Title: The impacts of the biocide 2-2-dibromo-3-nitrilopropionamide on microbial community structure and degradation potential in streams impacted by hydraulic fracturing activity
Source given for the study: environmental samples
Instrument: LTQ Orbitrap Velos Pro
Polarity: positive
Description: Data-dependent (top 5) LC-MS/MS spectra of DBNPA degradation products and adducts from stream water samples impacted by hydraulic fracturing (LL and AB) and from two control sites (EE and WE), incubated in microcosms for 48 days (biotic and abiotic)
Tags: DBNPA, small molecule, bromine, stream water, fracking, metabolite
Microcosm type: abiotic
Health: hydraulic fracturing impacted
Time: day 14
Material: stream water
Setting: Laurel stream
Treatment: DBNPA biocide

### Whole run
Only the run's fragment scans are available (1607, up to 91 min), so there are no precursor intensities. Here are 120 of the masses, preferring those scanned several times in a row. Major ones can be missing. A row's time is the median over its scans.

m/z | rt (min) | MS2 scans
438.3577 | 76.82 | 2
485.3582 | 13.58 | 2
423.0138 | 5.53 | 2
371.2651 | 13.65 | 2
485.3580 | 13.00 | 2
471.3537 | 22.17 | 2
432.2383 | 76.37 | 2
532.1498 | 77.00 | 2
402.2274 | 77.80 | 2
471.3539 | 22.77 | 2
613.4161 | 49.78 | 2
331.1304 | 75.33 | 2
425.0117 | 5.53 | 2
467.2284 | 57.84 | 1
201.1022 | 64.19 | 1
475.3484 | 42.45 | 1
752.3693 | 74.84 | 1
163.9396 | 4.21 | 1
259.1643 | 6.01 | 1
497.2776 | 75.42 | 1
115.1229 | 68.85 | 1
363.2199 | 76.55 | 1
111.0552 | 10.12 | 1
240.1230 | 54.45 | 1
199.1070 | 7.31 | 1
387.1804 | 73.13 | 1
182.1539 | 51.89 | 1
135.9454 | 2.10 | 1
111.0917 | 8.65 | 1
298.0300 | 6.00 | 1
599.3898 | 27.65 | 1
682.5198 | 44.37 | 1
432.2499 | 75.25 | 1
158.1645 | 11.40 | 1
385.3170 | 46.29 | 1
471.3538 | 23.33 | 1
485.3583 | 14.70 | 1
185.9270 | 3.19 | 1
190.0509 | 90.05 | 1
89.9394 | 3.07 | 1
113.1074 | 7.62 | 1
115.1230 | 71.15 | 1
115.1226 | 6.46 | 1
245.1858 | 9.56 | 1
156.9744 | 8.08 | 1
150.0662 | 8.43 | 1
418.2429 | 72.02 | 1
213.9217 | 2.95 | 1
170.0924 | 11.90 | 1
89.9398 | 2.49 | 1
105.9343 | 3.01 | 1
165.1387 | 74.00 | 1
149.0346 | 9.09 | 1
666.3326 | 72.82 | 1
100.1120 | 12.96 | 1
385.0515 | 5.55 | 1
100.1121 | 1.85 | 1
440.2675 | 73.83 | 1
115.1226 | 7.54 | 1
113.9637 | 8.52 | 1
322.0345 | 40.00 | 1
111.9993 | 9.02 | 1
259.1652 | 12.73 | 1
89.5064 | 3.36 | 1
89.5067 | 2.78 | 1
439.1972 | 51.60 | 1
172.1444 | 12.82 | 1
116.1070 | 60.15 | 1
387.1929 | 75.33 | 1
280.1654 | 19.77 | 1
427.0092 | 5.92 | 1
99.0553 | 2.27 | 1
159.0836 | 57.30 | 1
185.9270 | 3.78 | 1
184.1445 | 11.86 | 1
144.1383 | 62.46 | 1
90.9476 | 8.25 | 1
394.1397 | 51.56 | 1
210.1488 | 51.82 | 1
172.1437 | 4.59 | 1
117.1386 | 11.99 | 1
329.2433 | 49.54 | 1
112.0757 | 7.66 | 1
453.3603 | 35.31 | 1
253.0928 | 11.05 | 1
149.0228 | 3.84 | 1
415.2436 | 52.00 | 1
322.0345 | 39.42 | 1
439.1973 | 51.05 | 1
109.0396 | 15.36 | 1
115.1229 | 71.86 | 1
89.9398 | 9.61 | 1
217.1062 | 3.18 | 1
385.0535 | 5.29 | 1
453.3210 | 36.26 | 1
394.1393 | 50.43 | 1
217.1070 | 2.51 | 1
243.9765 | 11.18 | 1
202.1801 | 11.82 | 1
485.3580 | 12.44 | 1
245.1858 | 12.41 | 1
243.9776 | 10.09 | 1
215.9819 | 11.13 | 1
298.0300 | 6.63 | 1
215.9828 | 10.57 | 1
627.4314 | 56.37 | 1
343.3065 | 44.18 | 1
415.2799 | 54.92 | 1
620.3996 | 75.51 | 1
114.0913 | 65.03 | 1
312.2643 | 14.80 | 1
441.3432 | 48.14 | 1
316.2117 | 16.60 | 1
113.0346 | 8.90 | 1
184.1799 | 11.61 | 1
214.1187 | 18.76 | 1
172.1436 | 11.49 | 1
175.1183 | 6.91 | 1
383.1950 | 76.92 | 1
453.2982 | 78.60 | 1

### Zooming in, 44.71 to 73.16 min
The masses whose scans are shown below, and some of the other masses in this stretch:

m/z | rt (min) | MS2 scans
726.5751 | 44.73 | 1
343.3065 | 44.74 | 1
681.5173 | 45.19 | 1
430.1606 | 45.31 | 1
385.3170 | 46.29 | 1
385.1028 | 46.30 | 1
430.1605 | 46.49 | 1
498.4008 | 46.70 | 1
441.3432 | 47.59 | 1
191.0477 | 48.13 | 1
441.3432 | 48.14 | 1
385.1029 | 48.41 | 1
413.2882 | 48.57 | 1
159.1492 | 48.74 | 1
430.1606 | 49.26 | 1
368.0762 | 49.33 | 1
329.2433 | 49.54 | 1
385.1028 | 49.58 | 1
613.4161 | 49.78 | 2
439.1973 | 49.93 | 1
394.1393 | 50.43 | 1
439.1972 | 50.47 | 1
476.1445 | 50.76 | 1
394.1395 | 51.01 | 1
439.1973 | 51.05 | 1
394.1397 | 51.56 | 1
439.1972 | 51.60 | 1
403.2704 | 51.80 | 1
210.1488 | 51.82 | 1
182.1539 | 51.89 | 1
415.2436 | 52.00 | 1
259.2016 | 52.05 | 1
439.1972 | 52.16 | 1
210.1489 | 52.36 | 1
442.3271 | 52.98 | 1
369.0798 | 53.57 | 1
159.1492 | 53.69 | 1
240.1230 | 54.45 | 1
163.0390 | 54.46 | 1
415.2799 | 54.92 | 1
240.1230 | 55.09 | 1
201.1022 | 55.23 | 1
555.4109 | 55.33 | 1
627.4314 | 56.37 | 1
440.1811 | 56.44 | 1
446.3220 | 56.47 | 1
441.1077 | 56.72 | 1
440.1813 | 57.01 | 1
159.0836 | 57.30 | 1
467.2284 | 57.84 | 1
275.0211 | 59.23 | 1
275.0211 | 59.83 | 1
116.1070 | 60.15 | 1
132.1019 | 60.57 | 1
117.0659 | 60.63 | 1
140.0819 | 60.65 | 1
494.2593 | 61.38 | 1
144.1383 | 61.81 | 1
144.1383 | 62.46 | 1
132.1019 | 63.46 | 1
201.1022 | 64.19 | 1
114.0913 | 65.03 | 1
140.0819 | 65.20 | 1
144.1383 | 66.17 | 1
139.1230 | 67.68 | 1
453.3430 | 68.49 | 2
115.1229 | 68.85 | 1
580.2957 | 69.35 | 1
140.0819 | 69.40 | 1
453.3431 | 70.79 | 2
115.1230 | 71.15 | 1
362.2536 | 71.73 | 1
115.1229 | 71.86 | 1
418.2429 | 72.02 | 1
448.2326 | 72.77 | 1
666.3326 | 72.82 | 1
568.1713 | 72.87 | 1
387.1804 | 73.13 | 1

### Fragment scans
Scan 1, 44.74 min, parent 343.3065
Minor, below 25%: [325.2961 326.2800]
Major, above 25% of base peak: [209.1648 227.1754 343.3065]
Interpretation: Losses from the precursor: NH3 to 326.2800, H2O to 325.2961. Assigned ions: 326.2800 C18H36N3O2+, 325.2961 C18H37N4O+, 227.1754 C12H23N2O2+. The ion is C18H39N4O2+.

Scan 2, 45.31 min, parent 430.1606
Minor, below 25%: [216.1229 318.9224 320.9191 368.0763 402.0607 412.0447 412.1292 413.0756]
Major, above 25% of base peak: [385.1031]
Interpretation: Losses from the precursor: C2H7N to 385.1031. Assigned ions: 385.1031 C19H17N2O7+, 216.1229 C10H18NO4+. Best ion formula, uncertain: C21H24N3O7+.
Chance of each structure for C21H23N3O7 [M+H]+:
Amicycline, CN(C)C1C(=O)C(C(N)=O)=C(O)C2(O)C(=O)C3=C(O)c4c(ccc(N)c4O)CC3CC12, p=38%
something else, p=62%

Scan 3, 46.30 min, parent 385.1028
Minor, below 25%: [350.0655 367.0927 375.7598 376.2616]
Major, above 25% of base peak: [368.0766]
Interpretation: Losses from the precursor: NH3 to 368.0766. Ranked ion formulas (unconfirmed): C19H17N2O7+, score 0.69; C11H21N4O9S+, score 0.23. Under C19H17N2O7+: fragment formulas: 368.0766 C19H14NO7+, 367.0927 C19H15N2O6+, 350.0655 C19H12NO6+.

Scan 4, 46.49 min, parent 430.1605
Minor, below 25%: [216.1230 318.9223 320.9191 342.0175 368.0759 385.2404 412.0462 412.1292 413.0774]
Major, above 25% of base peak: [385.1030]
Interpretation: Losses from the precursor: C2H7N to 385.1030. Fragments: 385.1030 C19H17N2O7+, 216.1230 C10H18NO4+. Best ion formula, uncertain: C21H24N3O7+.
Chance of each structure for C21H23N3O7 [M+H]+:
Amicycline, CN(C)C1C(=O)C(C(N)=O)=C(O)C2(O)C(=O)C3=C(O)c4c(ccc(N)c4O)CC3CC12, p=38%
something else, p=62%

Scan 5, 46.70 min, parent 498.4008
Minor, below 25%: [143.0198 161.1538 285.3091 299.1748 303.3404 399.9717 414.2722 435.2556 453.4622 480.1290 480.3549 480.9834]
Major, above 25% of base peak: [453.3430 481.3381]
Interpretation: Losses from the precursor: C2H7N to 453.3430. Fragments with one fitting formula: 161.1538 C9H21O2+.

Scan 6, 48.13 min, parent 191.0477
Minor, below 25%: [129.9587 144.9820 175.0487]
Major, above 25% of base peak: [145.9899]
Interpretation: Losses from the precursor: C2H7N to 145.9899. Ranked ion formulas (unconfirmed): C6H11N2O3S+, score 0.23.

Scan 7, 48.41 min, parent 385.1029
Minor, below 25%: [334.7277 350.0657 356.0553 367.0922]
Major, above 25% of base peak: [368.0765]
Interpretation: Losses from the precursor: NH3 to 368.0765, H2O to 367.0922. Assigned product ions: 368.0765 C19H14NO7+, 367.0922 C19H15N2O6+, 350.0657 C19H12NO6+. Best ion formula, uncertain: C19H17N2O7+.
Chance of each structure for C19H16N2O7 [M+H]+:
NC(=O)C1=C(O)C2(O)C(=O)c3c(cc4cccc(O)c4c3O)CC2C(N)C1=O, p=48%
something else, p=52%

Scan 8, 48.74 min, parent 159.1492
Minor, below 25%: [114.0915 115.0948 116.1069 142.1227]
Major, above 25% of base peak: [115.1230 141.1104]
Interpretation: C8H19N2O+; most likely C8H18N2O as [M+H]+. No structure assigned.

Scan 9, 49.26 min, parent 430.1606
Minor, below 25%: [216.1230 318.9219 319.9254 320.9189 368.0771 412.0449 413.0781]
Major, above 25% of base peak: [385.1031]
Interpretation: Losses from the precursor: C2H7N to 385.1031. Fragments: 385.1031 C19H17N2O7+, 216.1230 C10H18NO4+. Best ion formula, uncertain: C21H24N3O7+.
Chance of each structure for C21H23N3O7 [M+H]+:
Amicycline, CN(C)C1C(=O)C(C(N)=O)=C(O)C2(O)C(=O)C3=C(O)c4c(ccc(N)c4O)CC3CC12, p=38%
something else, p=62%

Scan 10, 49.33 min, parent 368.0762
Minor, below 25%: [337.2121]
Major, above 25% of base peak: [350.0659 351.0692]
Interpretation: Losses from the precursor: H2O to 350.0659. Ranked ion formulas (unconfirmed): C14H19KNO8+, score 0.09.

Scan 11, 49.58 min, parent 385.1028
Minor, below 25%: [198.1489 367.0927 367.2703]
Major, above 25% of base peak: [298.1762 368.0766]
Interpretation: Losses from the precursor: NH3 to 368.0766, H2O to 367.0927.

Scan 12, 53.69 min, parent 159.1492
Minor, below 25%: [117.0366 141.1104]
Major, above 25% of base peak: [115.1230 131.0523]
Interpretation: C8H19N2O+; most likely C8H18N2O as [M+H]+. No structure assigned.

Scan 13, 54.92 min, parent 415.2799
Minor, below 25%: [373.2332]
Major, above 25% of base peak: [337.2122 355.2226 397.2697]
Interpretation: Assigned product ions: 397.2697 C21H37N2O5+, 373.2332 C18H33N2O6+, 355.2226 C18H31N2O5+, 337.2122 C18H29N2O4+. C21H39N2O6+; most likely C21H38N2O6 as [M+H]+. No structure assigned.

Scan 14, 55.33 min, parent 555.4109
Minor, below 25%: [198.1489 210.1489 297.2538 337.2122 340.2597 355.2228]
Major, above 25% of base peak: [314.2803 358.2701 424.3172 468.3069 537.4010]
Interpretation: Fragment formulas: 537.4010 C29H53N4O5+, 468.3069 C24H42N3O6+, 424.3172 C23H42N3O4+, 358.2701 C18H36N3O4+, 337.2122 C18H29N2O4+, 314.2803 C17H36N3O2+. C29H55N4O6+; most likely C29H54N4O6 as [M+H]+. No structure assigned.

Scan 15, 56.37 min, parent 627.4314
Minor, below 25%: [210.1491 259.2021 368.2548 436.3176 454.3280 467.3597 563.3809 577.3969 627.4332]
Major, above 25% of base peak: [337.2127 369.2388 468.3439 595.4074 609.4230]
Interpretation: Assigned product ions: 609.4230 C32H57N4O7+, 595.4074 C31H55N4O7+, 369.2388 C19H33N2O5+. C32H59N4O8+; most likely C32H58N4O8 as [M+H]+. No structure assigned. Likely class: Fatty Acyls.
Chance of each structure for C32H58N4O8 [M+H]+:
COC(=O)CCCCC(=O)NCCCCCCNC(=O)CCCCC(=O)NCCCCCCNC(=O)CCCCC(=O)OC (in silico), p=15%
something else, p=85%

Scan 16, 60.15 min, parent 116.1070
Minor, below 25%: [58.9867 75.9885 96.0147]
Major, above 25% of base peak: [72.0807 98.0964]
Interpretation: Fragments: 98.0964 C6H12N+, 72.0807 C4H10N+. The ion is C6H14NO+.

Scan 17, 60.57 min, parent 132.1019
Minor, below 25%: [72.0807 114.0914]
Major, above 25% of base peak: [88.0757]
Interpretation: Fragment formulas: 88.0757 C4H10NO+, 72.0807 C4H10N+. C6H14NO2+; most likely C6H13NO2 as [M+H]+. No structure assigned.

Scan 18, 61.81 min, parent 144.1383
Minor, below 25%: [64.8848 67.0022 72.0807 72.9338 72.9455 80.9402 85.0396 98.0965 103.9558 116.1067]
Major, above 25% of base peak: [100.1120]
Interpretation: Assigned ions: 100.1120 C6H14N+, 98.0965 C6H12N+, 72.0807 C4H10N+. The ion is C8H18NO+.

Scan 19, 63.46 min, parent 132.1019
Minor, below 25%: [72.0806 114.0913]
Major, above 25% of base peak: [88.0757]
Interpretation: Peaks explained: 114.0913 C6H12NO+, 88.0757 C4H10NO+, 72.0806 C4H10N+. C6H14NO2+; most likely C6H13NO2 as [M+H]+. No structure assigned.

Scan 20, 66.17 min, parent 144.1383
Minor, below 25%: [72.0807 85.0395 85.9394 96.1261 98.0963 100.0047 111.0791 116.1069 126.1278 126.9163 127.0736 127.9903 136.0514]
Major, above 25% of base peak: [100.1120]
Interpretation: Losses from the precursor: H2O to 126.1278, C2H6O to 98.0963. Best ion formula, uncertain: C8H18NO+. This spectrum alone may not be enough to confirm it.

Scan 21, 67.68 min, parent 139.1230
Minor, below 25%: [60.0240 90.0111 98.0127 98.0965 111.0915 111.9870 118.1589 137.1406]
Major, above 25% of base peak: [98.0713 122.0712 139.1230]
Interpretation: Losses from the precursor: C2H4 to 111.0915. Fragment formulas: 111.0915 C6H11N2+, 98.0965 C6H12N+. Best ion formula, uncertain: C8H15N2+. Much of the strong signal is not assigned to this ion.

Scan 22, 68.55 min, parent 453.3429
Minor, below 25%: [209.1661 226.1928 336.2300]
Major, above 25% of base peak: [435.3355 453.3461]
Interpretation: Assigned product ions: 435.3355 C24H43N4O3+, 209.1661 C12H21N2O+. [M+H]+ of C24H44N4O4; best candidate, uncertain: O=C1CCCCC(=O)NCCCCCCNC(=O)CCCCC(=O)NCCCCCCN1. Likely class: Lactams.
Chance of each structure for C24H44N4O4 [M+H]+:
O=C1CCCCC(=O)NCCCCCCNC(=O)CCCCC(=O)NCCCCCCN1, p=65%
O=C1CCCCCNC(=O)CCCCCNC(=O)CCCCCNC(=O)CCCCCN1, p=8%
something else, p=27%

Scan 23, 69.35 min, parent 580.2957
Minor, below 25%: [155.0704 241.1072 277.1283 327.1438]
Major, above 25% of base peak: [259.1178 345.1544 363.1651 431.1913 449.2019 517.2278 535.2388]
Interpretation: Losses from the precursor: C2H7N to 535.2388. Fragments: 449.2019 C20H33O11+, 345.1544 C16H25O8+. C26H46NO13+; most likely C26H42O13 as [M+NH4]+. No structure assigned. Likely class: Carboxylic acids and derivatives.
Chance of each structure for C26H42O13 [M+NH4]+:
CCOC(=O)CC(C)OC(=O)CC(C)OC(=O)CC(C)OC(=O)CC(C)OC(=O)CC(C)OC(=O)CC(C)O (in silico), p=18%
something else, p=82%

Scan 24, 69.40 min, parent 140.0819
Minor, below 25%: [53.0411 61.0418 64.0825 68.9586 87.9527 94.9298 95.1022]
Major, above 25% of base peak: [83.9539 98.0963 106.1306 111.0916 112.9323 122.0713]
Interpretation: Losses from the precursor: H2O to 122.0713. C6H10N3O+; most likely C6H9N3O as [M+H]+. No structure assigned.

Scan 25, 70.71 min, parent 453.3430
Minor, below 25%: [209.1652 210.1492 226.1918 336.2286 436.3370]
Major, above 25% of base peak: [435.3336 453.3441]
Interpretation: Losses from the precursor: H2O to 435.3336. Assigned product ions: 435.3336 C24H43N4O3+, 209.1652 C12H21N2O+. [M+H]+ of C24H44N4O4; best candidate, uncertain: O=C1CCCCC(=O)NCCCCCCNC(=O)CCCCC(=O)NCCCCCCN1. Likely class: Lactams.
Chance of each structure for C24H44N4O4 [M+H]+:
O=C1CCCCC(=O)NCCCCCCNC(=O)CCCCC(=O)NCCCCCCN1, p=65%
O=C1CCCCCNC(=O)CCCCCNC(=O)CCCCCNC(=O)CCCCCN1, p=8%
something else, p=27%

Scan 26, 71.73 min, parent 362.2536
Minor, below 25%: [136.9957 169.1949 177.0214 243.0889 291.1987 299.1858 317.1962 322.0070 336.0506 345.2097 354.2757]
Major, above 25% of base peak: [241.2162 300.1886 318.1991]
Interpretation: Losses from the precursor: C2H7N to 317.1962. Fragments with one fitting formula: 169.1949 C12H25+.

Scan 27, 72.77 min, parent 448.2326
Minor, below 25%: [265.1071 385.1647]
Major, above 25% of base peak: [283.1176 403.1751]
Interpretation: Losses from the precursor: C2H7N to 403.1751. Ranked ion formulas (unconfirmed): C24H34NO7+, score 0.61. Under C24H34NO7+: assigned ions: 403.1751 C22H27O7+, 283.1176 C14H19O6+.

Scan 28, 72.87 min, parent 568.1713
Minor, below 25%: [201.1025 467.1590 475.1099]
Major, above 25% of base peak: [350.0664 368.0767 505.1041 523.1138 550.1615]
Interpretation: Losses from the precursor: H2O to 550.1615, C2H7N to 523.1138. Ranked ion formulas (unconfirmed): C31H26N3O8+, score 0.44.

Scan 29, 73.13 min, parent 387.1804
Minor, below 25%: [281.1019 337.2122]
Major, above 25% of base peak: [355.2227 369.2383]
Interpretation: Best ion formula, uncertain: C22H27O6+. This spectrum alone may not be enough to confirm it. Much of the strong signal is not assigned to this ion.

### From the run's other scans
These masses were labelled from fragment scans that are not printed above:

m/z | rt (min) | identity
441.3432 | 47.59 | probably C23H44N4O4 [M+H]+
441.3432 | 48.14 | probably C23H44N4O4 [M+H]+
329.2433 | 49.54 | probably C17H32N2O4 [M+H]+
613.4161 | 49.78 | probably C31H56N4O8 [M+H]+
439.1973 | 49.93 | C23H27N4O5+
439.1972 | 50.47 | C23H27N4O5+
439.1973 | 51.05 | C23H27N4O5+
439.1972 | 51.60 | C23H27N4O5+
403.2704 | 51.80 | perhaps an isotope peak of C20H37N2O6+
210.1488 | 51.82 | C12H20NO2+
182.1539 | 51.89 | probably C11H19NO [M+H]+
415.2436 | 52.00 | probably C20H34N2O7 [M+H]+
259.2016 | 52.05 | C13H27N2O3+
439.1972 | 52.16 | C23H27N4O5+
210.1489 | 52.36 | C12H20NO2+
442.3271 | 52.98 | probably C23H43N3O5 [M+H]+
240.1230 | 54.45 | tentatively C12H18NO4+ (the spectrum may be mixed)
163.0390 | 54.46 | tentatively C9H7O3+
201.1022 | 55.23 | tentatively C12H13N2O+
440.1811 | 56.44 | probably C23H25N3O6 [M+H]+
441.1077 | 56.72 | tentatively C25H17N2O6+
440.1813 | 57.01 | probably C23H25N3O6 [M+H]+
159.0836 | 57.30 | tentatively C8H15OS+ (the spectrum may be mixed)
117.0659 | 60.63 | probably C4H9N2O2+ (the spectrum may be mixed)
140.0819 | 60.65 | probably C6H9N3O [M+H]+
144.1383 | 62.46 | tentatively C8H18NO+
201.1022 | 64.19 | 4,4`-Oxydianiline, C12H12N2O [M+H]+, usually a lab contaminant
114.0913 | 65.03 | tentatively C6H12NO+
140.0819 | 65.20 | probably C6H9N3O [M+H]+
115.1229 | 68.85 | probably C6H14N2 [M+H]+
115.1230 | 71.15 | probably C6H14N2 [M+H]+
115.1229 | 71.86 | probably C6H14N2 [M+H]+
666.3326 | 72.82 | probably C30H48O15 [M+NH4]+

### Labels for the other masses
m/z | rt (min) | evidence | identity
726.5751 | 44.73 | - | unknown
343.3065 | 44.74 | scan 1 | probably C18H39N4O2+
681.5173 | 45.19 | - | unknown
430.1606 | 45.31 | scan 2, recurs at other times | tentatively C21H24N3O7+ (perhaps background, or a peak's tail)
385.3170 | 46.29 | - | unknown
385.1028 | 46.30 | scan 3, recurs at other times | unknown (perhaps background, or a peak's tail)
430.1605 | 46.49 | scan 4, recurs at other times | tentatively C21H24N3O7+ (perhaps background, or a peak's tail)
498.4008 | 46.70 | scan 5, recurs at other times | unknown (perhaps background, or a peak's tail)
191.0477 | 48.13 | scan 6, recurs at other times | unknown (perhaps background, or a peak's tail)
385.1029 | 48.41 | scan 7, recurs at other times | tentatively C19H17N2O7+ (perhaps background, or a peak's tail)
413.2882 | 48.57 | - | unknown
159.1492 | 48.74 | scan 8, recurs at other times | probably C8H18N2O [M+H]+ (perhaps background, or a peak's tail)
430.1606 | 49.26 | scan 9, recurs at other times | tentatively C21H24N3O7+ (perhaps background, or a peak's tail)
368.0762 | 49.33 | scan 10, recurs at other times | unknown (perhaps background, or a peak's tail)
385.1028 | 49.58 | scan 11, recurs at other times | unknown (perhaps background, or a peak's tail)
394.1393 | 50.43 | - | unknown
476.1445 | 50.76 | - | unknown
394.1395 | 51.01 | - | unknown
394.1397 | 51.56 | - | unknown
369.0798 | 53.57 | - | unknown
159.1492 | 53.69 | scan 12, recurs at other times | probably C8H18N2O [M+H]+ (perhaps background, or a peak's tail)
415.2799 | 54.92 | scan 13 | probably C21H38N2O6 [M+H]+
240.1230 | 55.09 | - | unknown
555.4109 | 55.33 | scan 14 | probably C29H54N4O6 [M+H]+
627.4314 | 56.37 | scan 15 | probably C32H58N4O8 [M+H]+
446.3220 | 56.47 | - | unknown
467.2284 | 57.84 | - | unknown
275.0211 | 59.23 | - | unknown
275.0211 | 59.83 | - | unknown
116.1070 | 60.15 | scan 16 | C6H14NO+
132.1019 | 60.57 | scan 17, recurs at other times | probably C6H13NO2 [M+H]+ (perhaps background, or a peak's tail)
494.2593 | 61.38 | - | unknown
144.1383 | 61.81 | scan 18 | C8H18NO+
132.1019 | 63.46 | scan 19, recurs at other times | probably C6H13NO2 [M+H]+ (perhaps background, or a peak's tail)
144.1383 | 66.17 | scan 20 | tentatively C8H18NO+
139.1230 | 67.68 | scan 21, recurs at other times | tentatively C8H15N2+ (the spectrum may be mixed) (perhaps background, or a peak's tail)
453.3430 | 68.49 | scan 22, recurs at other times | tentatively O=C1CCCCC(=O)NCCCCCCNC(=O)CCCCC(=O)NCCCCCCN1, C24H44N4O4 [M+H]+, usually a lab contaminant (perhaps background, or a peak's tail)
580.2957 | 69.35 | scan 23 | probably C26H42O13 [M+NH4]+
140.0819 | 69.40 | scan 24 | probably C6H9N3O [M+H]+
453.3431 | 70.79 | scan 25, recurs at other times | tentatively O=C1CCCCC(=O)NCCCCCCNC(=O)CCCCC(=O)NCCCCCCN1, C24H44N4O4 [M+H]+, usually a lab contaminant (perhaps background, or a peak's tail)
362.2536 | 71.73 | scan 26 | unknown
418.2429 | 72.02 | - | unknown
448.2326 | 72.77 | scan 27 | unknown
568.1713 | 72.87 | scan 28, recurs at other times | unknown (perhaps background, or a peak's tail)
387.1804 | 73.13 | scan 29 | tentatively C22H27O6+ (the spectrum may be mixed)